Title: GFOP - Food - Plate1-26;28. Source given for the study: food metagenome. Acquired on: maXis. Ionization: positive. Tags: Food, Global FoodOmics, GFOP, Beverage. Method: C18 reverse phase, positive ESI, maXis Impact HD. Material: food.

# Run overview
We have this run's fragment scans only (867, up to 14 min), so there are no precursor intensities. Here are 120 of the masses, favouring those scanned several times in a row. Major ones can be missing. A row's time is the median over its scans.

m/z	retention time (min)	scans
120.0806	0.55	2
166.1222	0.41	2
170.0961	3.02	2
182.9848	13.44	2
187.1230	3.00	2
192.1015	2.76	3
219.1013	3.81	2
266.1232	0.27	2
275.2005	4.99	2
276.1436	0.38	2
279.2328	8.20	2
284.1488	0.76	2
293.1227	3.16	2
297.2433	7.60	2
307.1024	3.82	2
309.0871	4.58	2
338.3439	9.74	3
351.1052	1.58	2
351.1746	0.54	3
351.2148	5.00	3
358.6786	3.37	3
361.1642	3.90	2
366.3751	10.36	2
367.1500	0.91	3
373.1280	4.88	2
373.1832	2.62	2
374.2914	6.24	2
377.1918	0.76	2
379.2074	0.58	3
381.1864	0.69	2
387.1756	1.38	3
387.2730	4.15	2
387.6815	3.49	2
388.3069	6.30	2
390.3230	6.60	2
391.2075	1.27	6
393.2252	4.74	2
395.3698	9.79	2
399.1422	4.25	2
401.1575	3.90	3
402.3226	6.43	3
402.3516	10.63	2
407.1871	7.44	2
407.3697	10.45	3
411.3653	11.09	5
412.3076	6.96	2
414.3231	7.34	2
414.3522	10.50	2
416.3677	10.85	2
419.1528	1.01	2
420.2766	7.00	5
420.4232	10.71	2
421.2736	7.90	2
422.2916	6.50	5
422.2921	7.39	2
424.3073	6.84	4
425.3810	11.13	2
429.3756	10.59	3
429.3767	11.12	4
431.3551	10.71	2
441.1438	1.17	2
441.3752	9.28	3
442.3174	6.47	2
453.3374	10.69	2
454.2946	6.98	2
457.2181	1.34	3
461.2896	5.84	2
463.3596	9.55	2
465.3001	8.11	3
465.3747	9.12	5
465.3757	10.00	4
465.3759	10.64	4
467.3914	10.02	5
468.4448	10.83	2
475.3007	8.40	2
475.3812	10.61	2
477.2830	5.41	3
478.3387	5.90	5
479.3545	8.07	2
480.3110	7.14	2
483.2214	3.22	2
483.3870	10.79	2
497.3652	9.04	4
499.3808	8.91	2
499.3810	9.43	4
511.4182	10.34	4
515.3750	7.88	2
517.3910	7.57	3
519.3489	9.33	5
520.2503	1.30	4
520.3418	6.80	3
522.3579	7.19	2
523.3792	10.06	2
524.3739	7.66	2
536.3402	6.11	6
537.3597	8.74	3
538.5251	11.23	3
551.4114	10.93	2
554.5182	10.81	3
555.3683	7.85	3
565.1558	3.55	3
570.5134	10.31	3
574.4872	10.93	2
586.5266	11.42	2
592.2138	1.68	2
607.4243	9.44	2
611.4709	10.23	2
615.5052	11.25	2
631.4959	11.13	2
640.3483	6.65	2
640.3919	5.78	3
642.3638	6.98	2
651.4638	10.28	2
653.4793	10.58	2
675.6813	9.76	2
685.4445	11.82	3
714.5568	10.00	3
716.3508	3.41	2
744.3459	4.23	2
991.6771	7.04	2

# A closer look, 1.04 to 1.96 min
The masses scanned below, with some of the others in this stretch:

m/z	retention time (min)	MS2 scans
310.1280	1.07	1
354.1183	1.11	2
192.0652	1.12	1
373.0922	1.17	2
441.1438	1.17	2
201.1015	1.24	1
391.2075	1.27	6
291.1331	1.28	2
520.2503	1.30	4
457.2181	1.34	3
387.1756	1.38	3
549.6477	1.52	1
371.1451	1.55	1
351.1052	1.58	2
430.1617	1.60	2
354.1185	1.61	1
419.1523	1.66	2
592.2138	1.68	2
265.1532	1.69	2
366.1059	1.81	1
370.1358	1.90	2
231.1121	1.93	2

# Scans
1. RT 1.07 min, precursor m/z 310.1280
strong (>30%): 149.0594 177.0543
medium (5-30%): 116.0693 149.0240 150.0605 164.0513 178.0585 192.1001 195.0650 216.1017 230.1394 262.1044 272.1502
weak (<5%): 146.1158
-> C15H20NO6+; most likely C15H19NO6 as [M+H]+. No structure assigned. Estimated probability 0.77.

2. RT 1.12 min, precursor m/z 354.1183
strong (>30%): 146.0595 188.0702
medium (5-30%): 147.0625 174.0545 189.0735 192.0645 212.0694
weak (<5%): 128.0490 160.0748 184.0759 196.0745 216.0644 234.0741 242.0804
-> Fragments: 188.0702 C11H10NO2+, 146.0595 C9H8NO+. C16H20NO8+; most likely C16H19NO8 as [M+H]+. No structure assigned. Estimated probability 0.99.
Structure candidates for C16H19NO8 [M+H]+, most likely first:
  8% O=C(O)CC1C(=O)N(C2OC(CO)C(O)C(O)C2O)c2ccccc21
  4% O=C1Nc2ccccc2C1CC(=O)C1(O)C(O)OC(CO)C(O)C1O
  3% O=C(O)Cc1[nH]c2ccccc2c1OC1C(O)OC(CO)C(O)C1O
  85% none of these

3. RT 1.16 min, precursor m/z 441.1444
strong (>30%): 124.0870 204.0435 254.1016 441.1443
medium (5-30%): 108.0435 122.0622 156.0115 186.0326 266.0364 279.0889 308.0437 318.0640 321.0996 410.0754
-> Losses from the precursor: C6H10O5 to 279.0889. Likely Cc1cc(C)nc(NS(=O)(=O)c2ccc(NC3OC(CO)C(O)C(O)C3O)cc2)n1 (C18H24N4O7S, [M+H]+). Estimated probability 0.73.
Structure candidates for C18H24N4O7S [M+H]+, most likely first:
  73% Cc1cc(C)nc(NS(=O)(=O)c2ccc(NC3OC(CO)C(O)C(O)C3O)cc2)n1
  27% none of these

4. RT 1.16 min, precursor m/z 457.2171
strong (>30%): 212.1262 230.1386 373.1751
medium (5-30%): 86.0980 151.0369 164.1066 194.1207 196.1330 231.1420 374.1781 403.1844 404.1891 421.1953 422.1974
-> C21H33N2O9+; most likely C21H32N2O9 as [M+H]+. No structure assigned. Estimated probability 0.95. Likely class: Carboxylic acids and derivatives.

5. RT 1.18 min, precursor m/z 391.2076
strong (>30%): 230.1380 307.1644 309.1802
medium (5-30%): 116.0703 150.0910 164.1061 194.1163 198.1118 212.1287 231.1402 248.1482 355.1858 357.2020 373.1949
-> C17H31N2O8+; most likely C17H30N2O8 as [M+H]+. No structure assigned. Estimated probability 0.92.
Structure candidates for C17H30N2O8 [M+H]+, most likely first:
  17% CC(C)CC(NCC(=O)C(O)C(O)C(O)CO)C(=O)N1CCCC1C(=O)O (in silico)
  3% CCC(C)C(NCC(=O)C(O)C(O)C(O)CO)C(=O)N1CCCC1C(=O)O (in silico)
  80% none of these

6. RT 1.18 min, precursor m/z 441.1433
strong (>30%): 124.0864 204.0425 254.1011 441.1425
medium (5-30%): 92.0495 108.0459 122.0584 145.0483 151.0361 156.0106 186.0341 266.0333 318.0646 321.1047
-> Assigned product ions: 156.0106 C6H6NO2S+, 124.0864 C6H10N3+, 108.0459 C6H6NO+. Likely Cc1cc(C)nc(NS(=O)(=O)c2ccc(NC3OC(CO)C(O)C(O)C3O)cc2)n1 (C18H24N4O7S, [M+H]+). Estimated probability 0.74. Likely class: Benzene and substituted derivatives.
Structure candidates for C18H24N4O7S [M+H]+, most likely first:
  74% Cc1cc(C)nc(NS(=O)(=O)c2ccc(NC3OC(CO)C(O)C(O)C3O)cc2)n1
  26% none of these

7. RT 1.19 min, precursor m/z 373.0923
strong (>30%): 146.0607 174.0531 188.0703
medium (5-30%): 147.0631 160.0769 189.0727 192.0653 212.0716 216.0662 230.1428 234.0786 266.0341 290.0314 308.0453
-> Ranked ion formulas (unconfirmed): C17H17ClF3N2O2+ 0.21. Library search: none.

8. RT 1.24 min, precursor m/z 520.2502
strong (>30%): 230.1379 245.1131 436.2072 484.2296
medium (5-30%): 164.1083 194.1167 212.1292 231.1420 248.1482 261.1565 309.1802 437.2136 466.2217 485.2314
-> Losses from the precursor: 2 H2O to 484.2296, 3 H2O to 466.2217. C22H38N3O11+; most likely C22H37N3O11 as [M+H]+. No structure assigned. Estimated probability 0.75. Likely class: Carboxylic acids and derivatives.

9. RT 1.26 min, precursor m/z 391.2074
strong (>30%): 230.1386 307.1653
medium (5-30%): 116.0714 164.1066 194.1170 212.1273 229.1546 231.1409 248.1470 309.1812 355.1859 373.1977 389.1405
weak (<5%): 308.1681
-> Fragments: 355.1859 C17H27N2O6+, 309.1812 C16H25N2O4+, 307.1653 C16H23N2O4+, 230.1386 C11H20NO4+, 212.1273 C11H18NO3+, 164.1066 C10H14NO+. C17H31N2O8+; most likely C17H30N2O8 as [M+H]+. No structure assigned. Estimated probability 0.93.
Structure candidates for C17H30N2O8 [M+H]+, most likely first:
  17% CC(C)CC(NCC(=O)C(O)C(O)C(O)CO)C(=O)N1CCCC1C(=O)O (in silico)
  3% CCC(C)C(NCC(=O)C(O)C(O)C(O)CO)C(=O)N1CCCC1C(=O)O (in silico)
  80% none of these

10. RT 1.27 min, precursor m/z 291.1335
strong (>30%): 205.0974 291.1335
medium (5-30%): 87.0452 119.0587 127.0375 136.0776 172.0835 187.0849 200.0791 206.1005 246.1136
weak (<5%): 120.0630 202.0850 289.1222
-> C15H19N2O4+; most likely C15H18N2O4 as [M+H]+. No structure assigned. This scan alone may not settle the call. Estimated probability 0.73.

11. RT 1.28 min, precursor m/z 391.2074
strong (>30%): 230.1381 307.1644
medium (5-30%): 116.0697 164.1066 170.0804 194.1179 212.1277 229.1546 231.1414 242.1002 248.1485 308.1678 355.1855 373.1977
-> Fragments: 355.1855 C17H27N2O6+, 307.1644 C16H23N2O4+, 230.1381 C11H20NO4+. C17H31N2O8+; most likely C17H30N2O8 as [M+H]+. No structure assigned. Estimated probability 0.94.
Structure candidates for C17H30N2O8 [M+H]+, most likely first:
  17% CC(C)CC(NCC(=O)C(O)C(O)C(O)CO)C(=O)N1CCCC1C(=O)O (in silico)
  3% CCC(C)C(NCC(=O)C(O)C(O)C(O)CO)C(=O)N1CCCC1C(=O)O (in silico)
  80% none of these

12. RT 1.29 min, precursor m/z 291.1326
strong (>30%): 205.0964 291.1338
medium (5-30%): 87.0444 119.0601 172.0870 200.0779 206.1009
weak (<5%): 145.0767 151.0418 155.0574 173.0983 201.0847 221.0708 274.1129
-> C15H19N2O4+; most likely C15H18N2O4 as [M+H]+. No structure assigned. This scan alone may not settle the call. Estimated probability 0.71.

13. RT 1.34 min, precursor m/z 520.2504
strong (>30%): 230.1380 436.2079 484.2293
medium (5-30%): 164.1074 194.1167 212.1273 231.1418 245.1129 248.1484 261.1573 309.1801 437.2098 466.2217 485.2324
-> Losses from the precursor: 2 H2O to 484.2293, 3 H2O to 466.2217. C22H38N3O11+; most likely C22H37N3O11 as [M+H]+. No structure assigned. Estimated probability 0.76. Likely class: Carboxylic acids and derivatives.

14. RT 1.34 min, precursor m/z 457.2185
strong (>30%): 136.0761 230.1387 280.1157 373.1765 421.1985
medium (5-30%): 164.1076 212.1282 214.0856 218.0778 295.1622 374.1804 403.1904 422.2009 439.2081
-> Losses from the precursor: H2O to 439.2081, 2 H2O to 421.1985, 3 H2O to 403.1904, C6H10O5 to 295.1622. C21H33N2O9+; most likely C21H32N2O9 as [M+H]+. No structure assigned. Estimated probability 0.89. Likely class: Carboxylic acids and derivatives. This scan alone may not settle the call.

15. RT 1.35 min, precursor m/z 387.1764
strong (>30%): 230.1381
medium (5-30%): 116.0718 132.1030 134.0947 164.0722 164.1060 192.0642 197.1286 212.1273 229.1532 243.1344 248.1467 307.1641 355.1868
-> Small ions: 116.0718 C5H10NO2+. Ranked ion formulas (unconfirmed): C17H27N2O8+ 0.17. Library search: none.

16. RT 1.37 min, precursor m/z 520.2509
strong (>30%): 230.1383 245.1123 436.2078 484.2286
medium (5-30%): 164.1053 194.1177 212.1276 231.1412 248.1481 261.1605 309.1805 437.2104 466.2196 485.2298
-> Losses from the precursor: 2 H2O to 484.2286, 3 H2O to 466.2196. Fragments: 484.2286 C22H34N3O9+, 436.2078 C21H30N3O7+, 245.1123 C10H17N2O5+, 230.1383 C11H20NO4+. C22H38N3O11+; most likely C22H37N3O11 as [M+H]+. No structure assigned. Estimated probability 0.76. Likely class: Carboxylic acids and derivatives.

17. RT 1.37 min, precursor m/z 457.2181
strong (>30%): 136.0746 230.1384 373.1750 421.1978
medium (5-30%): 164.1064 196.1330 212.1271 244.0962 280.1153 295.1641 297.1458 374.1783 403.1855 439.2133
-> Losses from the precursor: 2 H2O to 421.1978, 3 H2O to 403.1855, C6H10O5 to 295.1641. C21H33N2O9+; most likely C21H32N2O9 as [M+H]+. No structure assigned. Estimated probability 0.91. Likely class: Carboxylic acids and derivatives. This scan alone may not settle the call.

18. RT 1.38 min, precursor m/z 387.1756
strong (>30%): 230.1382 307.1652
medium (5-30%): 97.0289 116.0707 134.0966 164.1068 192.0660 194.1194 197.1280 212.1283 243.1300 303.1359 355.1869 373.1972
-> Small ions: 116.0707 C5H10NO2+. Ranked ion formulas (unconfirmed): C17H27N2O8+ 0.10. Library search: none.

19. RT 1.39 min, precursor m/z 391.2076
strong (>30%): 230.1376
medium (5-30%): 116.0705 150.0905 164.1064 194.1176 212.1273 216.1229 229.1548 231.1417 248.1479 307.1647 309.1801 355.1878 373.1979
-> Assigned product ions: 355.1878 C17H27N2O6+, 307.1647 C16H23N2O4+, 230.1376 C11H20NO4+. C17H31N2O8+; most likely C17H30N2O8 as [M+H]+. No structure assigned. Estimated probability 0.92. Likely class: Carboxylic acids and derivatives.
Structure candidates for C17H30N2O8 [M+H]+, most likely first:
  17% CC(C)CC(NCC(=O)C(O)C(O)C(O)CO)C(=O)N1CCCC1C(=O)O (in silico)
  3% CCC(C)C(NCC(=O)C(O)C(O)C(O)CO)C(=O)N1CCCC1C(=O)O (in silico)
  80% none of these

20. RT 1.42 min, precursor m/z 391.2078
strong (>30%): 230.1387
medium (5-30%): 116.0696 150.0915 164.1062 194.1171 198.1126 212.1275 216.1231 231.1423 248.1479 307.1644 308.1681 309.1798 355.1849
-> C17H31N2O8+; most likely C17H30N2O8 as [M+H]+. No structure assigned. Estimated probability 0.93. Likely class: Carboxylic acids and derivatives.
Structure candidates for C17H30N2O8 [M+H]+, most likely first:
  17% CC(C)CC(NCC(=O)C(O)C(O)C(O)CO)C(=O)N1CCCC1C(=O)O (in silico)
  3% CCC(C)C(NCC(=O)C(O)C(O)C(O)CO)C(=O)N1CCCC1C(=O)O (in silico)
  80% none of these

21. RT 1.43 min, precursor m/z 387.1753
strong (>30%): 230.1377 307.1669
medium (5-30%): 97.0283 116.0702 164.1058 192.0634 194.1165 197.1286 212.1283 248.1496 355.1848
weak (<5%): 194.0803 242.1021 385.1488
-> Small ions: 116.0702 C5H10NO2+. Ranked ion formulas (unconfirmed): C17H27N2O8+ 0.22. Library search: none.

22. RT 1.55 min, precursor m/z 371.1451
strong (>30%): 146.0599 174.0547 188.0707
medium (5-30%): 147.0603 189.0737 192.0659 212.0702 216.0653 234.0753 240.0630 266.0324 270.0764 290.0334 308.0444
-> Best ion formula, uncertain: C16H23N2O8+. This ion alone may not settle the call. Estimated probability 0.82.

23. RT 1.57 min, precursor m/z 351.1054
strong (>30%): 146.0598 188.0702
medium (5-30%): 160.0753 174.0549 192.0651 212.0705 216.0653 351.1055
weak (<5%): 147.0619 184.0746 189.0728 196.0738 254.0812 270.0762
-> C15H20NaO8+; most likely C15H20O8 as [M+Na]+. No structure assigned. This ion alone may not settle the call. Estimated probability 0.84.

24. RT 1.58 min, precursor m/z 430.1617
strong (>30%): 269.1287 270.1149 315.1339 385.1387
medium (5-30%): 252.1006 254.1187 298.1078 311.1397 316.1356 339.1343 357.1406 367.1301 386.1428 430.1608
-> Losses from the precursor: CH3NO to 385.1387. C21H24N3O7+; most likely C21H23N3O7 as [M+H]+. No structure assigned. Estimated probability 0.86. Likely class: Carboxylic acids and derivatives.
Structure candidates for C21H23N3O7 [M+H]+, most likely first:
  48% NC1Cc2ccc(O)c(c2)Oc2ccc(cc2)CC(C(=O)O)NC(=O)C(CO)NC1=O
  9% NC1Cc2cc(ccc2O)-c2ccc(O)c(c2)CC(C(=O)O)NC(=O)C(CO)NC1=O
  43% none of these

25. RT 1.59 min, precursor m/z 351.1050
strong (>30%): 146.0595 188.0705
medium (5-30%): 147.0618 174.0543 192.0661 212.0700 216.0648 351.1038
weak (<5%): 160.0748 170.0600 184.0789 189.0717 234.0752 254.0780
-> Best ion formula, uncertain: C15H20NaO8+. This ion alone may not settle the call. Some main peaks are unassigned, so the spectrum may be mixed.

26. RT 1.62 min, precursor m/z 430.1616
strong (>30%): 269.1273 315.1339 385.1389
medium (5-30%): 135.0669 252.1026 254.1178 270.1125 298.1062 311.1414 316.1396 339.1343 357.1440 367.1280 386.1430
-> Losses from the precursor: CH3NO to 385.1389. Peaks explained: 385.1389 C20H21N2O6+, 339.1343 C19H19N2O4+, 315.1339 C17H19N2O4+, 269.1273 C16H17N2O2+. C21H24N3O7+; most likely C21H23N3O7 as [M+H]+. No structure assigned. Estimated probability 0.86. Likely class: Carboxylic acids and derivatives.
Structure candidates for C21H23N3O7 [M+H]+, most likely first:
  48% NC1Cc2ccc(O)c(c2)Oc2ccc(cc2)CC(C(=O)O)NC(=O)C(CO)NC1=O
  9% NC1Cc2cc(ccc2O)-c2ccc(O)c(c2)CC(C(=O)O)NC(=O)C(CO)NC1=O
  43% none of these

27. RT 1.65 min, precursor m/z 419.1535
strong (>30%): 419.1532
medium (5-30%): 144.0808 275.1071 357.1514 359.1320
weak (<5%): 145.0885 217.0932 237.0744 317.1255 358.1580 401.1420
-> Peaks explained: 401.1420 C16H26NaO10+, 357.1514 C15H26NaO8+, 317.1255 C14H21O8+, 237.0744 C10H14NaO5+. C16H28NaO11+; most likely C16H28O11 as [M+Na]+. No structure assigned. Estimated probability 0.95.
Structure candidates for C16H28O11 [M+Na]+, most likely first:
  10% CC(O)C(C)OC1OC(COC(=O)CC(C)(O)CC(=O)O)C(O)C(O)C1O (in silico)
  90% none of these

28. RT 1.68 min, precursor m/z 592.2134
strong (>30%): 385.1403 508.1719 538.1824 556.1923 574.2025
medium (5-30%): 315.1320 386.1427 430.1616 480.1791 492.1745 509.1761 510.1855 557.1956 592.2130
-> Losses from the precursor: H2O to 574.2025, 2 H2O to 556.1923, 3 H2O to 538.1824, C6H10O5 to 430.1616. Ranked ion formulas (unconfirmed): C27H34N3O12+ 0.35. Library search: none.

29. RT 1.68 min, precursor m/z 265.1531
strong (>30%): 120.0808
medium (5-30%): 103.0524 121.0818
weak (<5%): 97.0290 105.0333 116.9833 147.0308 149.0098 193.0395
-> [M+H]+ of C14H20N2O3; probably Phenylalanylvaline, CC(C)C(NC(=O)C(N)Cc1ccccc1)C(=O)O or a near isomer. Estimated probability 0.76. Likely class: Carboxylic acids and derivatives.

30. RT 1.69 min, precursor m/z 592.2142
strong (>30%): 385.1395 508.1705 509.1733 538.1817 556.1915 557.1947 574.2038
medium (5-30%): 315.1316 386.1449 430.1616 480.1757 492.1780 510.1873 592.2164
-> Losses from the precursor: H2O to 574.2038, 2 H2O to 556.1915, 3 H2O to 538.1817, C6H10O5 to 430.1616. Ranked ion formulas (unconfirmed): C27H34N3O12+ 0.24. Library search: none.

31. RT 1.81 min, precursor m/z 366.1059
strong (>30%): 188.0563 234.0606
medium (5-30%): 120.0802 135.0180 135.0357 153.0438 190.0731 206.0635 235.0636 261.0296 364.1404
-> Losses from the precursor: C6H8O6 to 190.0731. Best ion formula, uncertain: C14H16N5O7+. Estimated probability 0.65.

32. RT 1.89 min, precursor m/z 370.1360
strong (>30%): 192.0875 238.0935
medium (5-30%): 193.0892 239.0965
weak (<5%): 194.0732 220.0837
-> C14H20N5O7+; most likely C14H19N5O7 as [M+H]+. No structure assigned. Estimated probability 0.95.
Structure candidates for C14H19N5O7 [M+H]+, most likely first:
  10% CC(C(=O)O)N(C)c1nc2c(ncn2C2OC(CO)C(O)C2O)c(=O)[nH]1 (in silico)
  90% none of these

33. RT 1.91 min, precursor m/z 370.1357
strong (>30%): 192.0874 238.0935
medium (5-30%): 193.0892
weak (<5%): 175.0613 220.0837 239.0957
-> Losses from the precursor: C5H8O4 to 238.0935. C14H20N5O7+; most likely C14H19N5O7 as [M+H]+. No structure assigned. This scan alone may not settle the call. Estimated probability 0.89.

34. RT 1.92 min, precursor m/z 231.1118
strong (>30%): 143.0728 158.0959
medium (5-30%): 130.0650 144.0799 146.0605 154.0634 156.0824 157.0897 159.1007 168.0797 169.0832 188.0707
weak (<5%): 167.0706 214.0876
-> Marker ions: 130.0650 indolylmethyl (quinolinium). Level 2: Tetrahydroharman-3-carboxylic acid | C13H14N2O2 | [M+H]+ | CC1NC(C(=O)O)Cc2c1[nH]c1ccccc21. Class: Alkaloids and derivatives > Harmala alkaloids.

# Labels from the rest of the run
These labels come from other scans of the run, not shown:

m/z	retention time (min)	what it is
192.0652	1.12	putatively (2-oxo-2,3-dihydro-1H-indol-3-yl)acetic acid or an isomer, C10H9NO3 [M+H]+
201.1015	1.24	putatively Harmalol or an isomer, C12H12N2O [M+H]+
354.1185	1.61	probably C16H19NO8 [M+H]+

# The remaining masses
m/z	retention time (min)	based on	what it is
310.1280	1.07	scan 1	probably C15H19NO6 [M+H]+
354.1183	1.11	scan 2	probably C16H19NO8 [M+H]+
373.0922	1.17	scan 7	unknown
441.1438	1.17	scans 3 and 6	likely Cc1cc(C)nc(NS(=O)(=O)c2ccc(NC3OC(CO)C(O)C(O)C3O)cc2)n1, C18H24N4O7S [M+H]+
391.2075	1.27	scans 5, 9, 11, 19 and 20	probably C17H30N2O8 [M+H]+
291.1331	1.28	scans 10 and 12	probably C15H18N2O4 [M+H]+
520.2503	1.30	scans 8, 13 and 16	probably C22H37N3O11 [M+H]+
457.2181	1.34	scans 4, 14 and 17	probably C21H32N2O9 [M+H]+
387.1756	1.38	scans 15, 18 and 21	unknown
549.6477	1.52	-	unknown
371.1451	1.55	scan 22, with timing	probably [M+NH4]+ of the molecule that gives 354.1185 (C16H19NO8)
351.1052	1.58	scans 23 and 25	probably C15H20O8 [M+Na]+
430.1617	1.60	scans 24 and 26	probably C21H23N3O7 [M+H]+
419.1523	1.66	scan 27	probably C16H28O11 [M+Na]+
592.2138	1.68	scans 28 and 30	unknown
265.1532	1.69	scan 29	likely Phenylalanylvaline or an isomer, C14H20N2O3 [M+H]+
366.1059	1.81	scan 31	tentatively C14H16N5O7+
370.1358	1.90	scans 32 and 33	probably C14H19N5O7 [M+H]+
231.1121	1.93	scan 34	putatively Tetrahydroharman-3-carboxylic acid, C13H14N2O2 [M+H]+

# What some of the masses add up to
- At 1.61 min, 2 masses probably come from one molecule, C16H19NO8: 354.1185 [M+H]+ and 371.1451 [M+NH4]+.